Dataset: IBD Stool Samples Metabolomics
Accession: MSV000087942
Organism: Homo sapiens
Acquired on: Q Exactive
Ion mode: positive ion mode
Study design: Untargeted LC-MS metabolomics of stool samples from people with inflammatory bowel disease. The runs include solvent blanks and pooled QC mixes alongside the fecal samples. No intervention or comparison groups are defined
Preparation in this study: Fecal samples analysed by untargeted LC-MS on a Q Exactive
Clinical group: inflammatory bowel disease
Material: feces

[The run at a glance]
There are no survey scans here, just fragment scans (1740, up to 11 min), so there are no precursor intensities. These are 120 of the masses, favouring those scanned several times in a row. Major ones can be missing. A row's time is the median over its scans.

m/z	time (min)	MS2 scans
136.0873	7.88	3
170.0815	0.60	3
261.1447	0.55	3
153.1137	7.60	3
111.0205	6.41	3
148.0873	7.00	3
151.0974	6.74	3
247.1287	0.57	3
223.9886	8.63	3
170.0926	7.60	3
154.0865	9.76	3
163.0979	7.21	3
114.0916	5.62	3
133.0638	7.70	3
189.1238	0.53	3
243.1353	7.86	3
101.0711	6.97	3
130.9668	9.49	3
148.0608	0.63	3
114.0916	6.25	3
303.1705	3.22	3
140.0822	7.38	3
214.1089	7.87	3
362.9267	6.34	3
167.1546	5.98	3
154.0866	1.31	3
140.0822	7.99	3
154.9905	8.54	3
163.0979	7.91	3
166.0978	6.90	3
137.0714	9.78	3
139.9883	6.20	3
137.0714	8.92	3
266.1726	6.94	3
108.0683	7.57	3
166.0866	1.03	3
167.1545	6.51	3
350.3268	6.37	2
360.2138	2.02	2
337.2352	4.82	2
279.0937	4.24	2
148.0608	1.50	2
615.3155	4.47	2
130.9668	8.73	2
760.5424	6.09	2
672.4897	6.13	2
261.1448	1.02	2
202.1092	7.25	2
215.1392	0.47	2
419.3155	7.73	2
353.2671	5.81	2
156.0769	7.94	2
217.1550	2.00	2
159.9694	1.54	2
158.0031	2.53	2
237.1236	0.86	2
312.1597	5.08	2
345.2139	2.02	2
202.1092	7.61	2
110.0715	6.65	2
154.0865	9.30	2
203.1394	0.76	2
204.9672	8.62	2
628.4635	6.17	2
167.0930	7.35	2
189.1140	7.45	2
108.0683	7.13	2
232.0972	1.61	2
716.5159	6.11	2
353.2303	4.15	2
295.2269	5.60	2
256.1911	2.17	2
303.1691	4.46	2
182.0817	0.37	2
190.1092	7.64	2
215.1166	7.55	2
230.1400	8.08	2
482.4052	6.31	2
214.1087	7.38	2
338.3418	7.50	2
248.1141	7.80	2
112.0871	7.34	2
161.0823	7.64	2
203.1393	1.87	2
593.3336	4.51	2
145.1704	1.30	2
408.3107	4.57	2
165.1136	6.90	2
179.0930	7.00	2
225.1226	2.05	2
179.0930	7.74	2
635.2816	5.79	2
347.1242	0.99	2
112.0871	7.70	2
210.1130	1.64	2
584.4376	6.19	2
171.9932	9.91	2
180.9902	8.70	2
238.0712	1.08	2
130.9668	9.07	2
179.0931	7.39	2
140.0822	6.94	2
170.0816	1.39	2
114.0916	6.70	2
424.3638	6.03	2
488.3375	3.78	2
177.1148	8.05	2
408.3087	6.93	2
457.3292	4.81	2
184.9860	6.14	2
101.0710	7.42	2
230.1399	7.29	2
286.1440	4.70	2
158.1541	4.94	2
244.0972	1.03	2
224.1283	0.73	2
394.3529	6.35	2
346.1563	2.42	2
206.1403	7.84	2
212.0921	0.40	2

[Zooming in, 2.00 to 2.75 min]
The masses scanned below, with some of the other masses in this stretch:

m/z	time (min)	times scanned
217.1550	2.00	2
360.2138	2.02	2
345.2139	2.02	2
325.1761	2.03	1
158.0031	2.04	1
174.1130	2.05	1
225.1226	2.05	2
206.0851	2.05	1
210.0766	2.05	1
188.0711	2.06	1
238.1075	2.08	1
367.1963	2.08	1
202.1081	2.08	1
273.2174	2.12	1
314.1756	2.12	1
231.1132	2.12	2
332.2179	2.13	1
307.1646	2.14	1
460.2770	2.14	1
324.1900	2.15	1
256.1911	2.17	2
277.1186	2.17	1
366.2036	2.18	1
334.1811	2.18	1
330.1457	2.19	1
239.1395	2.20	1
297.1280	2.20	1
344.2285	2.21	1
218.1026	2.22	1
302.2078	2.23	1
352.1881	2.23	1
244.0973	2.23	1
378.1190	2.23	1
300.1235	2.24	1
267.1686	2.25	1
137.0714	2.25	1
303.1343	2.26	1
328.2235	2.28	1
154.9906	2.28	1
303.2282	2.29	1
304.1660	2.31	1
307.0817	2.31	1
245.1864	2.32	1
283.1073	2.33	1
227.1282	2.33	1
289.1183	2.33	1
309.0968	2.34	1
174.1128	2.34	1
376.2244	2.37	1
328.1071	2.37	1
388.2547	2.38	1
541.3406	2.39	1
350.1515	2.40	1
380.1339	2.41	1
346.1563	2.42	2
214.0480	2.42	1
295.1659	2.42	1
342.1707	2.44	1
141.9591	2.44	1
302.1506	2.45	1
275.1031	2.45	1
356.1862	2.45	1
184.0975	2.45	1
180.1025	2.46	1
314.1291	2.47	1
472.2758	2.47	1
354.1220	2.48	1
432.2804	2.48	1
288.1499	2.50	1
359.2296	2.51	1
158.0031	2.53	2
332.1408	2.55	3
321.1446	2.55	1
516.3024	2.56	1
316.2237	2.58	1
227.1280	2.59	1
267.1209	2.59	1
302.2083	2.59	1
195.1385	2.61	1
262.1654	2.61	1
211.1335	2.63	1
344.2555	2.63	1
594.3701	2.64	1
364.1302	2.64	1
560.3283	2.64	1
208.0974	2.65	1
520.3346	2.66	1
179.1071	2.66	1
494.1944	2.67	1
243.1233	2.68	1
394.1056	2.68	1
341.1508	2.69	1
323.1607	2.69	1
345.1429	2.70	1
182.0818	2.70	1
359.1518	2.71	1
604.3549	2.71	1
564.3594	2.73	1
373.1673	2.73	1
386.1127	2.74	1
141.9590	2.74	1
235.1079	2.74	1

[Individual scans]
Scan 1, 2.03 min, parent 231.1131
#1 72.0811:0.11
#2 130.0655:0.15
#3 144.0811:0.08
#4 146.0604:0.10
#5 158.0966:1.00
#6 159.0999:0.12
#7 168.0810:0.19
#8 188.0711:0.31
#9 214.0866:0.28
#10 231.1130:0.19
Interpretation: C13H14N2O2, seen as [M+H]+. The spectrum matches Tetrahydroharman-3-carboxylic acid, CC1NC(C(=O)O)Cc2c1[nH]c1ccccc21 (MSI level 2). Belongs to Alkaloids and derivatives / Harmala alkaloids.
Peak assignments:
231.1130 C13H15N2O2+ (precursor)
214.0866 C13H12NO2+ loss of NH3
188.0711 C11H10NO2+ loss of C2H5N
168.0810 C12H10N+ loss of CH5NO2
158.0966 C11H12N+ loss of C2H3NO2
146.0604 C9H8NO+ loss of C4H7NO
144.0811 C10H10N+ loss of C3H5NO2
130.0655 C9H8N+ indolylmethyl (quinolinium)

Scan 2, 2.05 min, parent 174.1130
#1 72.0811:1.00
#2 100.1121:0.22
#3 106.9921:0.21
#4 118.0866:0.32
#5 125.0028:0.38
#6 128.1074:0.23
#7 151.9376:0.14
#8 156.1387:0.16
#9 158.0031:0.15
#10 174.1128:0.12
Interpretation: C8H16NO3+; most likely C8H15NO3 as [M+H]+. No structure assigned. Confidence 0.95. Class: Carboxylic acids and derivatives.
Peak assignments:
174.1128 C8H16NO3+ (precursor)
128.1074 C7H14NO+ loss of CH2O2
118.0866 C5H12NO2+ loss of C3H4O
100.1121 C6H14N+ loss of C2H2O3
72.0811 C4H10N+
Possible structures for C8H15NO3 [M+H]+ (probability):
3-methyl-2-(propanoylamino)butanoic acid, CCC(=O)NC(C(=O)O)C(C)C: 0.30
2-(propanoylamino)pentanoic acid, CCCC(NC(=O)CC)C(=O)O: 0.08
other: 0.62

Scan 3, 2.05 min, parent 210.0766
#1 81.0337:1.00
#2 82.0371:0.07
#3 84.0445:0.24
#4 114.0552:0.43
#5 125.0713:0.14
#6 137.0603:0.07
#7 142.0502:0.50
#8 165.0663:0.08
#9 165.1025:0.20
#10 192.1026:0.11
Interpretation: [M+H]+ of C10H11NO4; best candidate, uncertain: 1-(furan-2-ylmethyl)-5-oxopyrrolidine-2-carboxylic acid, O=C(O)C1CCC(=O)N1Cc1ccco1. Confidence 0.62. Class: Carboxylic acids and derivatives.
Peak assignments:
142.0502 C6H8NO3+ loss of C4H4O
137.0603 C8H9O2+ loss of C2H3NO2
114.0552 C5H8NO2+ loss of C5H4O2
84.0445 C4H6NO+
81.0337 C5H5O+
Possible structures for C10H11NO4 [M+H]+ (probability):
1-(furan-2-ylmethyl)-5-oxopyrrolidine-2-carboxylic acid, O=C(O)C1CCC(=O)N1Cc1ccco1: 0.62
1-(2-furylmethyl)-5-oxopyrrolidine-3-carboxylic acid, O=C(O)C1CC(=O)N(Cc2ccco2)C1: 0.06
5-oxo-1-(2H-pyran-2-yl)pyrrolidine-2-carboxylic acid, O=C(O)C1CCC(=O)N1C1C=CC=CO1: 0.03
other: 0.29

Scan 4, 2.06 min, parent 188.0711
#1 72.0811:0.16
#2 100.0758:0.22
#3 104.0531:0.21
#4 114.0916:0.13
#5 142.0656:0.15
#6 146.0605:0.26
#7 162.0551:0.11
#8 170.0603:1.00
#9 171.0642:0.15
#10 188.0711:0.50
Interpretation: Composition C11H10NO2+; not identified further. Possibly formed in the source. Confidence 0.99.
Peak assignments:
188.0711 C11H10NO2+ (precursor)
170.0603 C11H8NO+ loss of H2O
162.0551 C9H8NO2+ loss of C2H2
146.0605 C9H8NO+ loss of C2H2O
142.0656 C10H8N+ loss of CH2O2

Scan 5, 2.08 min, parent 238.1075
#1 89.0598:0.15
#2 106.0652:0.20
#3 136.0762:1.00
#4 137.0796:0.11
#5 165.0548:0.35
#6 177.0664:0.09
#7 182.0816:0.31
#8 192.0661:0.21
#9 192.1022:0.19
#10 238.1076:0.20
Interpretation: Level 3: C12H15NO4 | [M+H]+ | CCC(=O)NC(Cc1ccc(O)cc1)C(=O)O or isomer.
Peak assignments:
238.1076 C12H16NO4+ (precursor)
192.1022 C11H14NO2+ loss of CH2O2
182.0816 C9H12NO3+ loss of C3H4O
165.0548 C9H9O3+ loss of C3H7NO
136.0762 C8H10NO+
89.0598 C4H9O2+

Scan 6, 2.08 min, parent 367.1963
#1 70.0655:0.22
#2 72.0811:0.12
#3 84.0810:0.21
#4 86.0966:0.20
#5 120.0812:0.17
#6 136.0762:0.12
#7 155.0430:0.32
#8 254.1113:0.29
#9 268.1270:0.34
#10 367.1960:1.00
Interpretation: C15H28N4NaO5+; most likely C15H28N4O5 as [M+Na]+. No structure assigned. Confidence 0.94.
Peak assignments:
367.1960 C15H28N4NaO5+ (precursor)
268.1270 C10H19N3NaO4+ loss of C5H9NO
254.1113 C9H17N3NaO4+
155.0430 C4H8N2NaO3+
136.0762 C8H10NO+
120.0812 C8H10N+
86.0966 C5H12N+
84.0810 C5H10N+
72.0811 C4H10N+
70.0655 C4H8N+

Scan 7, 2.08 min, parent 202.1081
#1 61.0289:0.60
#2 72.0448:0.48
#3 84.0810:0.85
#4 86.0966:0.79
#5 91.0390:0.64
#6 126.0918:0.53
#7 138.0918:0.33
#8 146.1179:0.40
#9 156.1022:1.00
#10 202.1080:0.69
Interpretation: Composition C9H16NO4+; not identified further. Confidence 0.97.
Peak assignments:
202.1080 C9H16NO4+ (precursor)
156.1022 C8H14NO2+ loss of CH2O2
146.1179 C7H16NO2+ loss of C2O2
138.0918 C8H12NO+ loss of CH2O2 + H2O
126.0918 C7H12NO+ loss of C2H4O3
91.0390 C3H7O3+
86.0966 C5H12N+
84.0810 C5H10N+
72.0448 C3H6NO+
61.0289 C2H5O2+

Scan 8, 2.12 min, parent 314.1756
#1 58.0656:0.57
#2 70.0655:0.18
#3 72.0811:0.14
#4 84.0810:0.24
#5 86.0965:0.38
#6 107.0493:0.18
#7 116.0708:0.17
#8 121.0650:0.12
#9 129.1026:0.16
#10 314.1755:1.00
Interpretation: Ion formula probably C19H24NO3+. Confidence 0.74.
Peak assignments:
314.1755 C19H24NO3+ (precursor)
121.0650 C8H9O+
116.0708 C5H10NO2+
107.0493 C7H7O+
86.0965 C5H12N+
84.0810 C5H10N+
72.0811 C4H10N+
70.0655 C4H8N+
58.0656 C3H8N+

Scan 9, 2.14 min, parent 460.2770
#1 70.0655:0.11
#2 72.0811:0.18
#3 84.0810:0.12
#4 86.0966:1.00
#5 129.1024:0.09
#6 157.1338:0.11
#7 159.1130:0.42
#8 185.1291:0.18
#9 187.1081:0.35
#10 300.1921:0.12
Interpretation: C20H38N5O7+; most likely C20H37N5O7 as [M+H]+. No structure assigned. Confidence 0.95. Class: Carboxylic acids and derivatives.
Peak assignments:
300.1921 C14H26N3O4+
187.1081 C8H15N2O3+
185.1291 C9H17N2O2+
159.1130 C7H15N2O2+
157.1338 C8H17N2O+
129.1024 C6H13N2O+
86.0966 C5H12N+
84.0810 C5H10N+
72.0811 C4H10N+
70.0655 C4H8N+
Possible structures for C20H37N5O7 [M+H]+ (probability):
CCC(C)C(NC(=O)C(NC(=O)C(N)CO)C(C)C)C(=O)NC(C)C(=O)NC(C)C(=O)O (in silico): 0.11
other: 0.89

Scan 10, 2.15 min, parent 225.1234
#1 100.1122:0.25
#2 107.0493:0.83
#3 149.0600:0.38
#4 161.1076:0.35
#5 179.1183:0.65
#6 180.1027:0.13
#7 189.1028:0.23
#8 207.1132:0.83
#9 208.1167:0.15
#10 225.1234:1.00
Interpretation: Composition C11H17N2O3+; not identified further. Confidence 0.99.
Peak assignments:
225.1234 C11H17N2O3+ (precursor)
207.1132 C11H15N2O2+ loss of H2O
189.1028 C11H13N2O+ loss of 2 H2O
180.1027 C10H14NO2+ loss of CH3NO
179.1183 C10H15N2O+ loss of CH2O2
161.1076 C10H13N2+ loss of CH2O2 + H2O
149.0600 C9H9O2+ loss of C2H8N2O
107.0493 C7H7O+
100.1122 C6H14N+

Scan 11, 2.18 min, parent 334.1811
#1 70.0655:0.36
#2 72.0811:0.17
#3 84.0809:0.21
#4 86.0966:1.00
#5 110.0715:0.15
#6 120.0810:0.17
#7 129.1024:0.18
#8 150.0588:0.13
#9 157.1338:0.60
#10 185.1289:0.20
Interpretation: C14H28N3O4S+; most likely C14H27N3O4S as [M+H]+. No structure assigned. Confidence 0.95.
Peak assignments:
185.1289 C9H17N2O2+
157.1338 C8H17N2O+
150.0588 C5H12NO2S+
129.1024 C6H13N2O+
120.0810 C8H10N+
110.0715 C5H8N3+
86.0966 C5H12N+
84.0809 C5H10N+
72.0811 C4H10N+
70.0655 C4H8N+

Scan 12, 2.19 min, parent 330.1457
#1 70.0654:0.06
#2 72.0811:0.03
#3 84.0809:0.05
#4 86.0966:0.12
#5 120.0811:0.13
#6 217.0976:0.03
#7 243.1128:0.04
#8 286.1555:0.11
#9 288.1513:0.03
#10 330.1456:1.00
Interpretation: C17H20N3O4+; most likely C17H19N3O4 as [M+H]+. No structure assigned. Confidence 0.91.
Peak assignments:
330.1456 C17H20N3O4+ (precursor)
286.1555 C16H20N3O2+ loss of CO2
243.1128 C14H15N2O2+ loss of C3H5NO2
217.0976 C12H13N2O2+
120.0811 C8H10N+
86.0966 C5H12N+
84.0809 C5H10N+
72.0811 C4H10N+
70.0654 C4H8N+
Possible structures for C17H19N3O4 [M+H]+ (probability):
O=C(O)c1cn(C2CC2)c2cc(N3CCNCC3)c(O)cc2c1=O: 0.13
CC1COc2c(N3CCNCC3)ccc3c(=O)c(C(=O)O)cn1c23 (in silico): 0.03
other: 0.84

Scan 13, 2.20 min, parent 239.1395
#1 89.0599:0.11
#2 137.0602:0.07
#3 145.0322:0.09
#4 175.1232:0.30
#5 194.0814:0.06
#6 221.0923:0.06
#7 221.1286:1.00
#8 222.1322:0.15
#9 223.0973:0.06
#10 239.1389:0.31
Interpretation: Ion formula probably C12H19N2O3+. Confidence 0.79.
Peak assignments:
239.1389 C12H19N2O3+ (precursor)
221.1286 C12H17N2O2+ loss of H2O
194.0814 C10H12NO3+ loss of C2H7N
175.1232 C11H15N2+ loss of CH2O2 + H2O
137.0602 C8H9O2+

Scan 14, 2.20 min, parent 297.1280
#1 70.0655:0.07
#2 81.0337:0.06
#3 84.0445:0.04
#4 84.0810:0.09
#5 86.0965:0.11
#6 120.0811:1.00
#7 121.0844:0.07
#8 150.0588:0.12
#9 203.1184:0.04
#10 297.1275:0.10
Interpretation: H-Phe-Met-OH, CSCCC(NC(=O)C(N)Cc1ccccc1)C(=O)O or a close isomer (C14H20N2O3S, [M+H]+). Confidence 0.91.
Peak assignments:
297.1275 C14H21N2O3S+ (precursor)
203.1184 C12H15N2O+ loss of C2H6O2S
150.0588 C5H12NO2S+
120.0811 C8H10N+
86.0965 C5H12N+
84.0810 C5H10N+
84.0445 C4H6NO+
81.0337 C5H5O+
70.0655 C4H8N+

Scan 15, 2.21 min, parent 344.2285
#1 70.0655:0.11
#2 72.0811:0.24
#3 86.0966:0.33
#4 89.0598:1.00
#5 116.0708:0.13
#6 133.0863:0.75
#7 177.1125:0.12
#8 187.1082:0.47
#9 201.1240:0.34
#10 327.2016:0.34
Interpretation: Composition C14H34NO8+; not identified further. Confidence 1.00. Class: Organooxygen compounds.
Peak assignments:
327.2016 C14H31O8+ loss of NH3
177.1125 C8H17O4+
133.0863 C6H13O3+
89.0598 C4H9O2+

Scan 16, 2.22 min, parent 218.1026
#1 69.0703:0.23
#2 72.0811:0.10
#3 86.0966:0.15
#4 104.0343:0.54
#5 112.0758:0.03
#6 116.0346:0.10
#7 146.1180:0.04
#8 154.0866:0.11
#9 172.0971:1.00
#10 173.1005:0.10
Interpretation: C9H16NO5+; most likely C9H15NO5 as [M+H]+. No structure assigned. Confidence 0.97. Class: Carboxylic acids and derivatives.
Peak assignments:
172.0971 C8H14NO3+ loss of CH2O2
154.0866 C8H12NO2+ loss of CH2O2 + H2O
116.0346 C4H6NO3+
104.0343 C3H6NO3+
86.0966 C5H12N+
72.0811 C4H10N+
69.0703 C5H9+
Possible structures for C9H15NO5 [M+H]+ (probability):
2-[(2-carboxyacetyl)amino]-3-methylpentanoic acid, CCC(C)C(NC(=O)CC(=O)O)C(=O)O (in silico): 0.19
other: 0.81

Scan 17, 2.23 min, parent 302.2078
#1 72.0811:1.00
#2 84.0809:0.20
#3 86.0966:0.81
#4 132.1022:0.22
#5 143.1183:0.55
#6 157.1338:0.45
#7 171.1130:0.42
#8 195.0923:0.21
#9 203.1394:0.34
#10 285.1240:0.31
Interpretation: C14H28N3O4+; most likely C14H27N3O4 as [M+H]+. No structure assigned. Confidence 0.92.
Peak assignments:
203.1394 C9H19N2O3+ loss of C5H9NO
171.1130 C8H15N2O2+
157.1338 C8H17N2O+
143.1183 C7H15N2O+
132.1022 C6H14NO2+
86.0966 C5H12N+
84.0809 C5H10N+
72.0811 C4H10N+
Possible structures for C14H27N3O4 [M+H]+ (probability):
Ala-Val-Ile, CCC(C)C(NC(=O)C(NC(=O)C(C)N)C(C)C)C(=O)O: 0.16
Ala-Val-Leu, CC(C)CC(NC(=O)C(NC(=O)C(C)N)C(C)C)C(=O)O: 0.12
other: 0.72

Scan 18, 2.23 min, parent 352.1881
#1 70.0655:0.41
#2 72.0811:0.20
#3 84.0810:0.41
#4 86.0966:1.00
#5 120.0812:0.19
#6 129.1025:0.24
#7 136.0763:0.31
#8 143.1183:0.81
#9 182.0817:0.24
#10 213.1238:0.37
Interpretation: C17H26N3O5+; most likely C17H25N3O5 as [M+H]+. No structure assigned. Confidence 0.93.
Peak assignments:
213.1238 C10H17N2O3+
182.0817 C9H12NO3+
143.1183 C7H15N2O+
136.0763 C8H10NO+
129.1025 C6H13N2O+
120.0812 C8H10N+
86.0966 C5H12N+
84.0810 C5H10N+
72.0811 C4H10N+
70.0655 C4H8N+
Possible structures for C17H25N3O5 [M+H]+ (probability):
Gly-Leu-Tyr, CC(C)CC(NC(=O)CN)C(=O)NC(Cc1ccc(O)cc1)C(=O)O: 0.14
Gly-Ile-Tyr, CCC(C)C(NC(=O)CN)C(=O)NC(Cc1ccc(O)cc1)C(=O)O: 0.05
other: 0.81

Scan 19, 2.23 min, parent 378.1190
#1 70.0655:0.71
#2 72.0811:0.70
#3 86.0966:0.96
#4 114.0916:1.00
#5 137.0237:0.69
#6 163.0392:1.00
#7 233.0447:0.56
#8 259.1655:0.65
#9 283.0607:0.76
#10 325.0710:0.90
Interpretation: Composition C18H20NO8+; not identified further. Confidence 0.99.
Peak assignments:
325.0710 C18H13O6+ loss of 2 H2O + NH3
283.0607 C16H11O5+
233.0447 C12H9O5+
163.0392 C9H7O3+
137.0237 C7H5O3+

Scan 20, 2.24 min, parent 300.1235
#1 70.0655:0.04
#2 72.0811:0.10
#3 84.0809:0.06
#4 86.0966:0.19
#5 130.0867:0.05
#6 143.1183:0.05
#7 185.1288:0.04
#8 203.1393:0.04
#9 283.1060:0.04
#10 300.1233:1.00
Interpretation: Ion formula probably C17H18NO4+. A better scan would help confirm this. Confidence 0.80.
Peak assignments:
300.1233 C17H18NO4+ (precursor)
130.0867 C6H12NO2+
86.0966 C5H12N+
84.0809 C5H10N+
72.0811 C4H10N+
70.0655 C4H8N+

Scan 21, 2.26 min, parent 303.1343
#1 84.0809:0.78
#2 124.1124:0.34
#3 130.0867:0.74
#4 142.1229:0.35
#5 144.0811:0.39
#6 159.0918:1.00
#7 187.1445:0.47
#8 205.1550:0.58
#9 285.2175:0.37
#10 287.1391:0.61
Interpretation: Ion formula probably C16H19N2O4+. Confidence 0.77.
Peak assignments:
159.0918 C10H11N2+
144.0811 C10H10N+
130.0867 C6H12NO2+
124.1124 C8H14N+
84.0809 C5H10N+

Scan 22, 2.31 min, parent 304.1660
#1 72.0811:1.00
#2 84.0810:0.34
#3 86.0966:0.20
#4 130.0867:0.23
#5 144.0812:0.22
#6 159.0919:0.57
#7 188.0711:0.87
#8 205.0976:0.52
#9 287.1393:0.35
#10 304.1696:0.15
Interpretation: Level 3: C16H21N3O3 | [M+H]+ | Val-trp or isomer | CC(C)C(N)C(=O)NC(Cc1c[nH]c2ccccc12)C(=O)O.
Peak assignments:
304.1696 C16H22N3O3+ (precursor)
287.1393 C16H19N2O3+ loss of NH3
205.0976 C11H13N2O2+ loss of C5H9NO
188.0711 C11H10NO2+
159.0919 C10H11N2+
144.0812 C10H10N+
130.0867 C6H12NO2+
86.0966 C5H12N+
84.0810 C5H10N+
72.0811 C4H10N+

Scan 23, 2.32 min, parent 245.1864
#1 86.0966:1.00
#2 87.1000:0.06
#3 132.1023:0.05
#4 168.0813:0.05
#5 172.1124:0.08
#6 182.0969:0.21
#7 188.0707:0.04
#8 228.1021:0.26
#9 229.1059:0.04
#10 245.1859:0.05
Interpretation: C12H25N2O3+; most likely C12H24N2O3 as [M+H]+. No structure assigned. Confidence 0.97.
Peak assignments:
245.1859 C12H25N2O3+ (precursor)
132.1023 C6H14NO2+
86.0966 C5H12N+
Possible structures for C12H24N2O3 [M+H]+ (probability):
Leucylleucine, CC(C)CC(N)C(=O)NC(CC(C)C)C(=O)O: 0.18
H-Leu-Ile-OH, CCC(C)C(NC(=O)C(N)CC(C)C)C(=O)O: 0.06
Isoleucylisoleucine, CCC(C)C(N)C(=O)NC(C(=O)O)C(C)CC: 0.04
other: 0.72

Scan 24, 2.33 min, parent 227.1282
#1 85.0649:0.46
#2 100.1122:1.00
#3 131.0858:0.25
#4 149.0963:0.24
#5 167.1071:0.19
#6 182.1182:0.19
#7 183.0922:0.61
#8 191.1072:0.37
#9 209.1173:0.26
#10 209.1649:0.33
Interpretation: Mass differences fit H2O to 209.1173, 2 H2O to 191.1072, C2H4O2 to 167.1071. Small ions: 167.1071 C10H15O2+, 149.0963 C10H13O+, 85.0649 C5H9O+.

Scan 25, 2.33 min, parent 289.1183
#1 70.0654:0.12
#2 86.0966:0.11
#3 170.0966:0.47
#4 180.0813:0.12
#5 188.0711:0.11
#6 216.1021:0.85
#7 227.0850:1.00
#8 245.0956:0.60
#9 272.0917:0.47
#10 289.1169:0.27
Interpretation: C15H17N2O4+; most likely C15H16N2O4 as [M+H]+. No structure assigned. Confidence 0.97. Class: Harmala alkaloids.
Peak assignments:
289.1169 C15H17N2O4+ (precursor)
272.0917 C15H14NO4+ loss of NH3
216.1021 C13H14NO2+ loss of C2H3NO2
188.0711 C11H10NO2+
180.0813 C13H10N+
170.0966 C12H12N+
86.0966 C5H12N+
70.0654 C4H8N+
Possible structures for C15H16N2O4 [M+H]+ (probability):
O=C(O)CCC1NC(C(=O)O)Cc2c1[nH]c1ccccc21: 0.50
O=C(O)CCC1(C(=O)O)NCCc2c1[nH]c1ccccc21: 0.05
other: 0.45

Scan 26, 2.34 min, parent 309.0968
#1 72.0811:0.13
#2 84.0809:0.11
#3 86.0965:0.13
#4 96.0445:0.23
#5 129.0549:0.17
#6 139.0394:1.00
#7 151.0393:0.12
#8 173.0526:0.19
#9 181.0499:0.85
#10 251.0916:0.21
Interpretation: Small ions: 139.0394 C7H7O3+, 129.0549 C6H9O3+, 96.0445 C5H6NO+, 86.0965 C5H12N+, 84.0809 C5H10N+, 72.0811 C4H10N+. Tentative formulas, best first: C9H18N4O6P+ 0.34.

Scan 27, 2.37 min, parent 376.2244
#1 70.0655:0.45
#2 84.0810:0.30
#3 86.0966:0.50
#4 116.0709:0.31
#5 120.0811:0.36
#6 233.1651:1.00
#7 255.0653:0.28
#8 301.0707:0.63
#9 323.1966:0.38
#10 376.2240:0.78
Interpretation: Small ions: 120.0811 C8H10N+, 116.0709 C5H10NO2+, 86.0966 C5H12N+, 84.0810 C5H10N+, 70.0655 C4H8N+. Commonly read as 120.0811 (phenylalanine immonium), 86.0966 (leucine or isoleucine immonium), 84.0810 (lysine or pipecolate immonium), though other structures fit.

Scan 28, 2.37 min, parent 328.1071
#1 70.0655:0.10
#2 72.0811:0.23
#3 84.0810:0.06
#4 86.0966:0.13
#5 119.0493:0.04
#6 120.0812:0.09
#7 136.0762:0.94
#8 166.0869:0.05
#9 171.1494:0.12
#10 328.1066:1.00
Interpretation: [M+Na]+ of C15H16FN3O3; best candidate, uncertain: NCCNc1cc2c(cc1F)c(=O)c(C(=O)O)cn2C1CC1. Confidence 0.58. Class: Quinolines and derivatives. Another ion of the same compound would help confirm this.
Peak assignments:
328.1066 C15H16FN3NaO3+ (precursor)
119.0493 C8H7O+
86.0966 C5H12N+
84.0810 C5H10N+
72.0811 C4H10N+
70.0655 C4H8N+

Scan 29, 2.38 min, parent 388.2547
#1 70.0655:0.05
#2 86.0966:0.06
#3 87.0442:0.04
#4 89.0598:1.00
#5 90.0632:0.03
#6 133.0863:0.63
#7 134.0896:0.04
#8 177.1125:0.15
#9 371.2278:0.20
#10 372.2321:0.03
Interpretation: [M+NH4]+ of C16H34O9, probably Octaethylene glycol, OCCOCCOCCOCCOCCOCCOCCOCCO. Confidence 0.90. Class: Organooxygen compounds.
Peak assignments:
371.2278 C16H35O9+ loss of NH3
177.1125 C8H17O4+ (*CCOCCOCCOCCO)
133.0863 C6H13O3+ (*CCOCCOCCO)
89.0598 C4H9O2+ (*CCOCCO)
Possible structures for C16H34O9 [M+NH4]+ (probability):
Octaethylene glycol, OCCOCCOCCOCCOCCOCCOCCOCCO: 0.90
other: 0.10

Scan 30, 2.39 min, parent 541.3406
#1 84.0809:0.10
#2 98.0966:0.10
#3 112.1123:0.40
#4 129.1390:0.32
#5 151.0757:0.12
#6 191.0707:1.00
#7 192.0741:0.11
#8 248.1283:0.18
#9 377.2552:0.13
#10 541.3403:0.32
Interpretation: C30H45N4O5+; most likely C30H44N4O5 as [M+H]+. No structure assigned. Confidence 0.90.
Peak assignments:
541.3403 C30H45N4O5+ (precursor)
377.2552 C20H33N4O3+
248.1283 C14H18NO3+
191.0707 C11H11O3+
151.0757 C9H11O2+
129.1390 C7H17N2+
112.1123 C7H14N+
98.0966 C6H12N+
84.0809 C5H10N+

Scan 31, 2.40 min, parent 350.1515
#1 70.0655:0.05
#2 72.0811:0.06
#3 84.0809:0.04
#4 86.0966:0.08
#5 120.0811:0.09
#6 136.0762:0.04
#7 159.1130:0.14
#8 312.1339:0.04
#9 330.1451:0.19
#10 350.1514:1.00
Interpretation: Ion formula probably C17H21FN3O4+. Another ion of the same compound would help confirm this. Confidence 0.88.
Peak assignments:
350.1514 C17H21FN3O4+ (precursor)
330.1451 C17H20N3O4+ loss of HF
312.1339 C17H18N3O3+
159.1130 C7H15N2O2+
120.0811 C8H10N+
86.0966 C5H12N+
84.0809 C5H10N+
72.0811 C4H10N+
70.0655 C4H8N+

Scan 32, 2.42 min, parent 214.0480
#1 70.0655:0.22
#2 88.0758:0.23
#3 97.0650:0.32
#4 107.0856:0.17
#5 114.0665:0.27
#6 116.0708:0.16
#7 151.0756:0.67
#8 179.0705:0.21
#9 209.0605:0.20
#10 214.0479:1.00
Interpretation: Mass differences fit H3PO4 to 116.0708. Small ions: 116.0708 C5H10NO2+, 88.0758 C4H10NO+, 70.0655 C4H8N+. Commonly read as 70.0655 (proline immonium), though other structures fit.

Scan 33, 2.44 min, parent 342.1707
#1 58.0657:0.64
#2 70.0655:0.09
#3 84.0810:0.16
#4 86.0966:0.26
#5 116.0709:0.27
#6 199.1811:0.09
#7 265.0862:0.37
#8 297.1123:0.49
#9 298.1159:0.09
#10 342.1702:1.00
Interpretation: Composition C20H24NO4+; not identified further. Confidence 1.00.
Peak assignments:
342.1702 C20H24NO4+ (precursor)
297.1123 C18H17O4+ loss of C2H7N
265.0862 C17H13O3+
116.0709 C5H10NO2+
86.0966 C5H12N+
84.0810 C5H10N+
70.0655 C4H8N+
58.0657 C3H8N+

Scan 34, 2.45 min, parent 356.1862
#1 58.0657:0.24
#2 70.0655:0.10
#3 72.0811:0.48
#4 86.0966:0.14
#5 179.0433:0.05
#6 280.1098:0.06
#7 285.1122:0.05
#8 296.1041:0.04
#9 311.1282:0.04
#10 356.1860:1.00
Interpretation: Composition C21H26NO4+; not identified further. A better scan would help confirm this. Confidence 0.97.
Peak assignments:
356.1860 C21H26NO4+ (precursor)
311.1282 C19H19O4+ loss of C2H7N
285.1122 C17H17O4+ loss of C4H9N
280.1098 C18H16O3+•
86.0966 C5H12N+
72.0811 C4H10N+
70.0655 C4H8N+
58.0657 C3H8N+

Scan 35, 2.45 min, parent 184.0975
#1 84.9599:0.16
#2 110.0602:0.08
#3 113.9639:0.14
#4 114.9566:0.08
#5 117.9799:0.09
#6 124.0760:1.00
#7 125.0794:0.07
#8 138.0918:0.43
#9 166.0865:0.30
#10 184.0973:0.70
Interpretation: C9H14NO3+; most likely C9H13NO3 as [M+H]+. No structure assigned. Confidence 0.88.
Peak assignments:
184.0973 C9H14NO3+ (precursor)
166.0865 C9H12NO2+ loss of H2O
138.0918 C8H12NO+ loss of CH2O2
124.0760 C7H10NO+ loss of C2H4O2
110.0602 C6H8NO+ loss of C3H6O2
Possible structures for C9H13NO3 [M+H]+ (probability):
CC1(C)OC(=O)C2C(=O)NCCC21: 0.07
O=C(O)CC12CCCN1C(=O)CC2 (in silico): 0.04
other: 0.89

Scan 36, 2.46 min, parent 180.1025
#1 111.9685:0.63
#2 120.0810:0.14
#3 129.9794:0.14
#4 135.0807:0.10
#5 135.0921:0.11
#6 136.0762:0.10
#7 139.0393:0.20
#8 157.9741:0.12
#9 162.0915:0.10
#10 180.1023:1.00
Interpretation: Ion formula probably C10H14NO2+. A better scan would help confirm this.

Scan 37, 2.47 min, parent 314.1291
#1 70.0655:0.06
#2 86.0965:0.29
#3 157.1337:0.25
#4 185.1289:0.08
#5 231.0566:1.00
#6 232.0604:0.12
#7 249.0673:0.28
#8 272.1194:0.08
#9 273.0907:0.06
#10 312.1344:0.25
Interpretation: Small ions: 157.1337 C8H17N2O+, 86.0965 C5H12N+, 70.0655 C4H8N+. Commonly read as 86.0965 (leucine or isoleucine immonium), though other structures fit.

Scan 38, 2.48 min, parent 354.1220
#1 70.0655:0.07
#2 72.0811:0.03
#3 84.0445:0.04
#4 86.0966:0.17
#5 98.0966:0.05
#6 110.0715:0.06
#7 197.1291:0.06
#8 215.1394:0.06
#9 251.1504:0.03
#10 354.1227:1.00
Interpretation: Ion formula probably C17H18FN3NaO3+. Another ion of the same compound would help confirm this. Confidence 0.65.
Peak assignments:
354.1227 C17H18FN3NaO3+ (precursor)
110.0715 C5H8N3+
98.0966 C6H12N+
86.0966 C5H12N+
84.0445 C4H6NO+
72.0811 C4H10N+
70.0655 C4H8N+

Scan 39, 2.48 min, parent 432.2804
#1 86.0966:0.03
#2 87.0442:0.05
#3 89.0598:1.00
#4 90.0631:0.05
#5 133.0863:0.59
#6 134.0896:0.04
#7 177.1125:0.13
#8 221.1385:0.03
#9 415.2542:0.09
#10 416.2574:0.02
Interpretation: [M+NH4]+ of C18H38O10, probably Nonaethylene glycol, OCCOCCOCCOCCOCCOCCOCCOCCOCCO. Confidence 0.88. Class: Organooxygen compounds.
Peak assignments:
415.2542 C18H39O10+ loss of NH3
177.1125 C8H17O4+ (*CCOCCOCCOCCO)
133.0863 C6H13O3+ (*CCOCCOCCO)
89.0598 C4H9O2+ (*CCOCCO)
87.0442 C4H7O2+
Possible structures for C18H38O10 [M+NH4]+ (probability):
Nonaethylene glycol, OCCOCCOCCOCCOCCOCCOCCOCCOCCO: 0.88
other: 0.12

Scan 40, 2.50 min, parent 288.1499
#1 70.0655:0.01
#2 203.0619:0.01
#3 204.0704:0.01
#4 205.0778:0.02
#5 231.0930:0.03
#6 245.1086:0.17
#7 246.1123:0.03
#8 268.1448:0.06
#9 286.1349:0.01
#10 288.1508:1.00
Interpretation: Composition C16H19FN3O+; not identified further. Confidence 0.97. Class: Quinolines and derivatives. Possibly formed in the source.
Peak assignments:
288.1508 C16H19FN3O+ (precursor)
268.1448 C16H18N3O+ loss of HF
245.1086 C14H14FN2O+ loss of C2H5N
231.0930 C13H12FN2O+ loss of C3H7N
205.0778 C11H10FN2O+ loss of C5H9N
203.0619 C11H8FN2O+ loss of C5H11N
70.0655 C4H8N+

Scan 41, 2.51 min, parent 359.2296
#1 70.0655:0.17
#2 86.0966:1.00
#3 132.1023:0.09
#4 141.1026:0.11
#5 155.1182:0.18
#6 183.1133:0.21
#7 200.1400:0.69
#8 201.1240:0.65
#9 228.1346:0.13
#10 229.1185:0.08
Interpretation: [M+H]+ of C16H30N4O5; a weak lead is Asn-Leu-Ile, CCC(C)C(NC(=O)C(CC(C)C)NC(=O)C(N)CC(N)=O)C(=O)O or something close to it. Confidence 0.52. Class: Polypeptides.
Peak assignments:
229.1185 C10H17N2O4+
228.1346 C10H18N3O3+
201.1240 C9H17N2O3+
200.1400 C9H18N3O2+
183.1133 C9H15N2O2+
155.1182 C8H15N2O+
141.1026 C7H13N2O+
132.1023 C6H14NO2+
86.0966 C5H12N+
70.0655 C4H8N+

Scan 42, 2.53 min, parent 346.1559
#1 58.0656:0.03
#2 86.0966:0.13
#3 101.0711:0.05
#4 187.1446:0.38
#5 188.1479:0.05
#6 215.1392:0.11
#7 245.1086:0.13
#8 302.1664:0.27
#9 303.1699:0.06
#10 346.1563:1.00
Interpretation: Ion formula probably C18H21FN3O3+. A better scan would help confirm this.

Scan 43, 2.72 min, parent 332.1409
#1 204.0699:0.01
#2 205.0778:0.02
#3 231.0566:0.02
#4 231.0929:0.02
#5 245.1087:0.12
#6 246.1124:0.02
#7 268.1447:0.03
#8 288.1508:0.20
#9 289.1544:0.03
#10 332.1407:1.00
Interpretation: C17H19FN3O3+; most likely C17H18FN3O3 as [M+H]+. No structure assigned. Confidence 1.00. Class: Quinolines and derivatives.
Peak assignments:
332.1407 C17H19FN3O3+ (precursor)
288.1508 C16H19FN3O+ loss of CO2
268.1447 C16H18N3O+ loss of CHFO2
231.0566 C12H8FN2O2+
205.0778 C11H10FN2O+

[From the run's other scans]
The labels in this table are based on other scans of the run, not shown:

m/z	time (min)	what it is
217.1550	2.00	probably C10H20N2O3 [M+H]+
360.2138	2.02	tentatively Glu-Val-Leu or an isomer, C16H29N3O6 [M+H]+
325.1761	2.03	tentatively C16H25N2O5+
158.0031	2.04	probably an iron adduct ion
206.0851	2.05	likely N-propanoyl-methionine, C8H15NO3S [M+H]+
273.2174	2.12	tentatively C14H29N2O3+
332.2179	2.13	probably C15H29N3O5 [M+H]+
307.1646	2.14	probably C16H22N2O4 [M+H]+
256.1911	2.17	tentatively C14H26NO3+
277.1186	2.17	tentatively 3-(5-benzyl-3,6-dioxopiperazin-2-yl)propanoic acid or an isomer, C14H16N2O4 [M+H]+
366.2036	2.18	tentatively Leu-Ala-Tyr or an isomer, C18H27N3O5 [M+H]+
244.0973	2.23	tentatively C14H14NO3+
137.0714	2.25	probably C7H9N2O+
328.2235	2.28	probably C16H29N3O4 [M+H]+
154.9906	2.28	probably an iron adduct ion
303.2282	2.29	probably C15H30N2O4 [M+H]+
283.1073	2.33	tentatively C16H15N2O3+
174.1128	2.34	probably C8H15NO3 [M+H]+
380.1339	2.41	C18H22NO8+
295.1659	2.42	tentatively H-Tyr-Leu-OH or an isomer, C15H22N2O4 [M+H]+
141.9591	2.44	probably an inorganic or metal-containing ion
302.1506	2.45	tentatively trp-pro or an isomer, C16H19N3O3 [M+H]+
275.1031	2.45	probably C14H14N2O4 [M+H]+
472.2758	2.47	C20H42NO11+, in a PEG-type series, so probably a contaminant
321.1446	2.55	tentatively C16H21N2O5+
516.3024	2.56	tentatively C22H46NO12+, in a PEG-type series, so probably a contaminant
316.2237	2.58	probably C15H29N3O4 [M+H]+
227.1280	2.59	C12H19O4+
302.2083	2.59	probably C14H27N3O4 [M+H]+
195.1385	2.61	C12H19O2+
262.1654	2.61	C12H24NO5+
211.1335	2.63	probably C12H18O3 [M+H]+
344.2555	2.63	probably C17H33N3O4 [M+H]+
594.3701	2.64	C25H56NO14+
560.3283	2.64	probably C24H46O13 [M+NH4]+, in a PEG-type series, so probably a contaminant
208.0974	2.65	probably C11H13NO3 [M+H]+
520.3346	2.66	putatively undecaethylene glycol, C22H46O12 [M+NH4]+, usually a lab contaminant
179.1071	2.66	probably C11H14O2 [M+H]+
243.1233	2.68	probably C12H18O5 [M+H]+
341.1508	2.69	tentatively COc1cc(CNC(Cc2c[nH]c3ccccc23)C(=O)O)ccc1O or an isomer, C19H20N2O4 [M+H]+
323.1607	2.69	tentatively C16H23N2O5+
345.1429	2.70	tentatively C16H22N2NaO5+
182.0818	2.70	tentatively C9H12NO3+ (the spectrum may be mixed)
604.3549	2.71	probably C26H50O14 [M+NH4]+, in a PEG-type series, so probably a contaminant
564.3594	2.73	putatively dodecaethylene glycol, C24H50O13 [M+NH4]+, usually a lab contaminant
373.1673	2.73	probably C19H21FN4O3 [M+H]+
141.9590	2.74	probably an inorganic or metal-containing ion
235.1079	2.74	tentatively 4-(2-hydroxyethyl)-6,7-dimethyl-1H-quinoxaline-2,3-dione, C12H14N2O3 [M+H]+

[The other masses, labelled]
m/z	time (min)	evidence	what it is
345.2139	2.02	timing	probably [M+H]+ of the molecule that gives 367.1963 (C15H28N4O5)
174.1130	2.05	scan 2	probably C8H15NO3 [M+H]+
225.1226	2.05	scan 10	C11H17N2O3+
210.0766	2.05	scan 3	tentatively 1-(furan-2-ylmethyl)-5-oxopyrrolidine-2-carboxylic acid, C10H11NO4 [M+H]+
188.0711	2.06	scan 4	C11H10NO2+
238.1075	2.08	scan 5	tentatively CCC(=O)NC(Cc1ccc(O)cc1)C(=O)O or an isomer, C12H15NO4 [M+H]+
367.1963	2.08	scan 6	probably C15H28N4O5 [M+Na]+
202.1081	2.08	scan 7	C9H16NO4+
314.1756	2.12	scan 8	tentatively C19H24NO3+
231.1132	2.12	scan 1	putatively Tetrahydroharman-3-carboxylic acid, C13H14N2O2 [M+H]+
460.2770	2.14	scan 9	probably C20H37N5O7 [M+H]+
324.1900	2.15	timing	probably [M+Na]+ of the molecule that gives 302.2078 (C14H27N3O4)
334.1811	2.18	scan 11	probably C14H27N3O4S [M+H]+
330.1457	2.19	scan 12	probably C17H19N3O4 [M+H]+
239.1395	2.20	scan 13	tentatively C12H19N2O3+
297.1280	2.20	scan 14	H-Phe-Met-OH or an isomer, C14H20N2O3S [M+H]+
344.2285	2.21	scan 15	C14H34NO8+
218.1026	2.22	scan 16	probably C9H15NO5 [M+H]+
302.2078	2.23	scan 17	probably C14H27N3O4 [M+H]+
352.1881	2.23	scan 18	probably C17H25N3O5 [M+H]+
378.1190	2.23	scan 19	C18H20NO8+
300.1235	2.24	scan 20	tentatively C17H18NO4+
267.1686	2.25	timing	probably [M+Na]+ of the molecule that gives 245.1864 (C12H24N2O3)
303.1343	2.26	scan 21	tentatively C16H19N2O4+
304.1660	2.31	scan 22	tentatively Val-trp or an isomer, C16H21N3O3 [M+H]+
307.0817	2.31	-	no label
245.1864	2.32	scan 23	probably C12H24N2O3 [M+H]+
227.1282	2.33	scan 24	no label
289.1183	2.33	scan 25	probably C15H16N2O4 [M+H]+
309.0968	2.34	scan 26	no label
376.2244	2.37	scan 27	no label
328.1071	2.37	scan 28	tentatively NCCNc1cc2c(cc1F)c(=O)c(C(=O)O)cn2C1CC1, C15H16FN3O3 [M+Na]+
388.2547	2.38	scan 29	likely Octaethylene glycol, C16H34O9 [M+NH4]+, usually a lab contaminant
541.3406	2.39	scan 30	probably C30H44N4O5 [M+H]+
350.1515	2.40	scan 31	tentatively C17H21FN3O4+
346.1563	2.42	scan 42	tentatively C18H21FN3O3+
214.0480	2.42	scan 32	no label
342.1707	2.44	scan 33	C20H24NO4+
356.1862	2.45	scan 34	probably C21H26NO4+
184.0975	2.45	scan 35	probably C9H13NO3 [M+H]+
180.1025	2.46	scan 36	tentatively C10H14NO2+
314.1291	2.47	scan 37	no label
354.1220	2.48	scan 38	tentatively C17H18FN3NaO3+
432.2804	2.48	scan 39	likely Nonaethylene glycol, C18H38O10 [M+NH4]+, usually a lab contaminant
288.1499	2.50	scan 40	C16H19FN3O+
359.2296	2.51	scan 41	tentatively Asn-Leu-Ile or an isomer, C16H30N4O5 [M+H]+
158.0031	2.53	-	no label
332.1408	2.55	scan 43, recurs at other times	probably C17H18FN3O3 [M+H]+ (perhaps background, or a peak's tail)
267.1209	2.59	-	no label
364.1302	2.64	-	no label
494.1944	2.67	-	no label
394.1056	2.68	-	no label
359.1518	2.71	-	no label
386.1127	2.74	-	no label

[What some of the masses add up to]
- At 2.08 min, 2 masses probably come from one molecule, C15H28N4O5: 367.1963 [M+Na]+ and 345.2139 [M+H]+.
- At 2.23 min, 2 masses probably come from one molecule, C14H27N3O4: 302.2078 [M+H]+ and 324.1900 [M+Na]+.
- At 2.32 min, 2 masses probably come from one molecule, C12H24N2O3: 245.1864 [M+H]+ and 267.1686 [M+Na]+.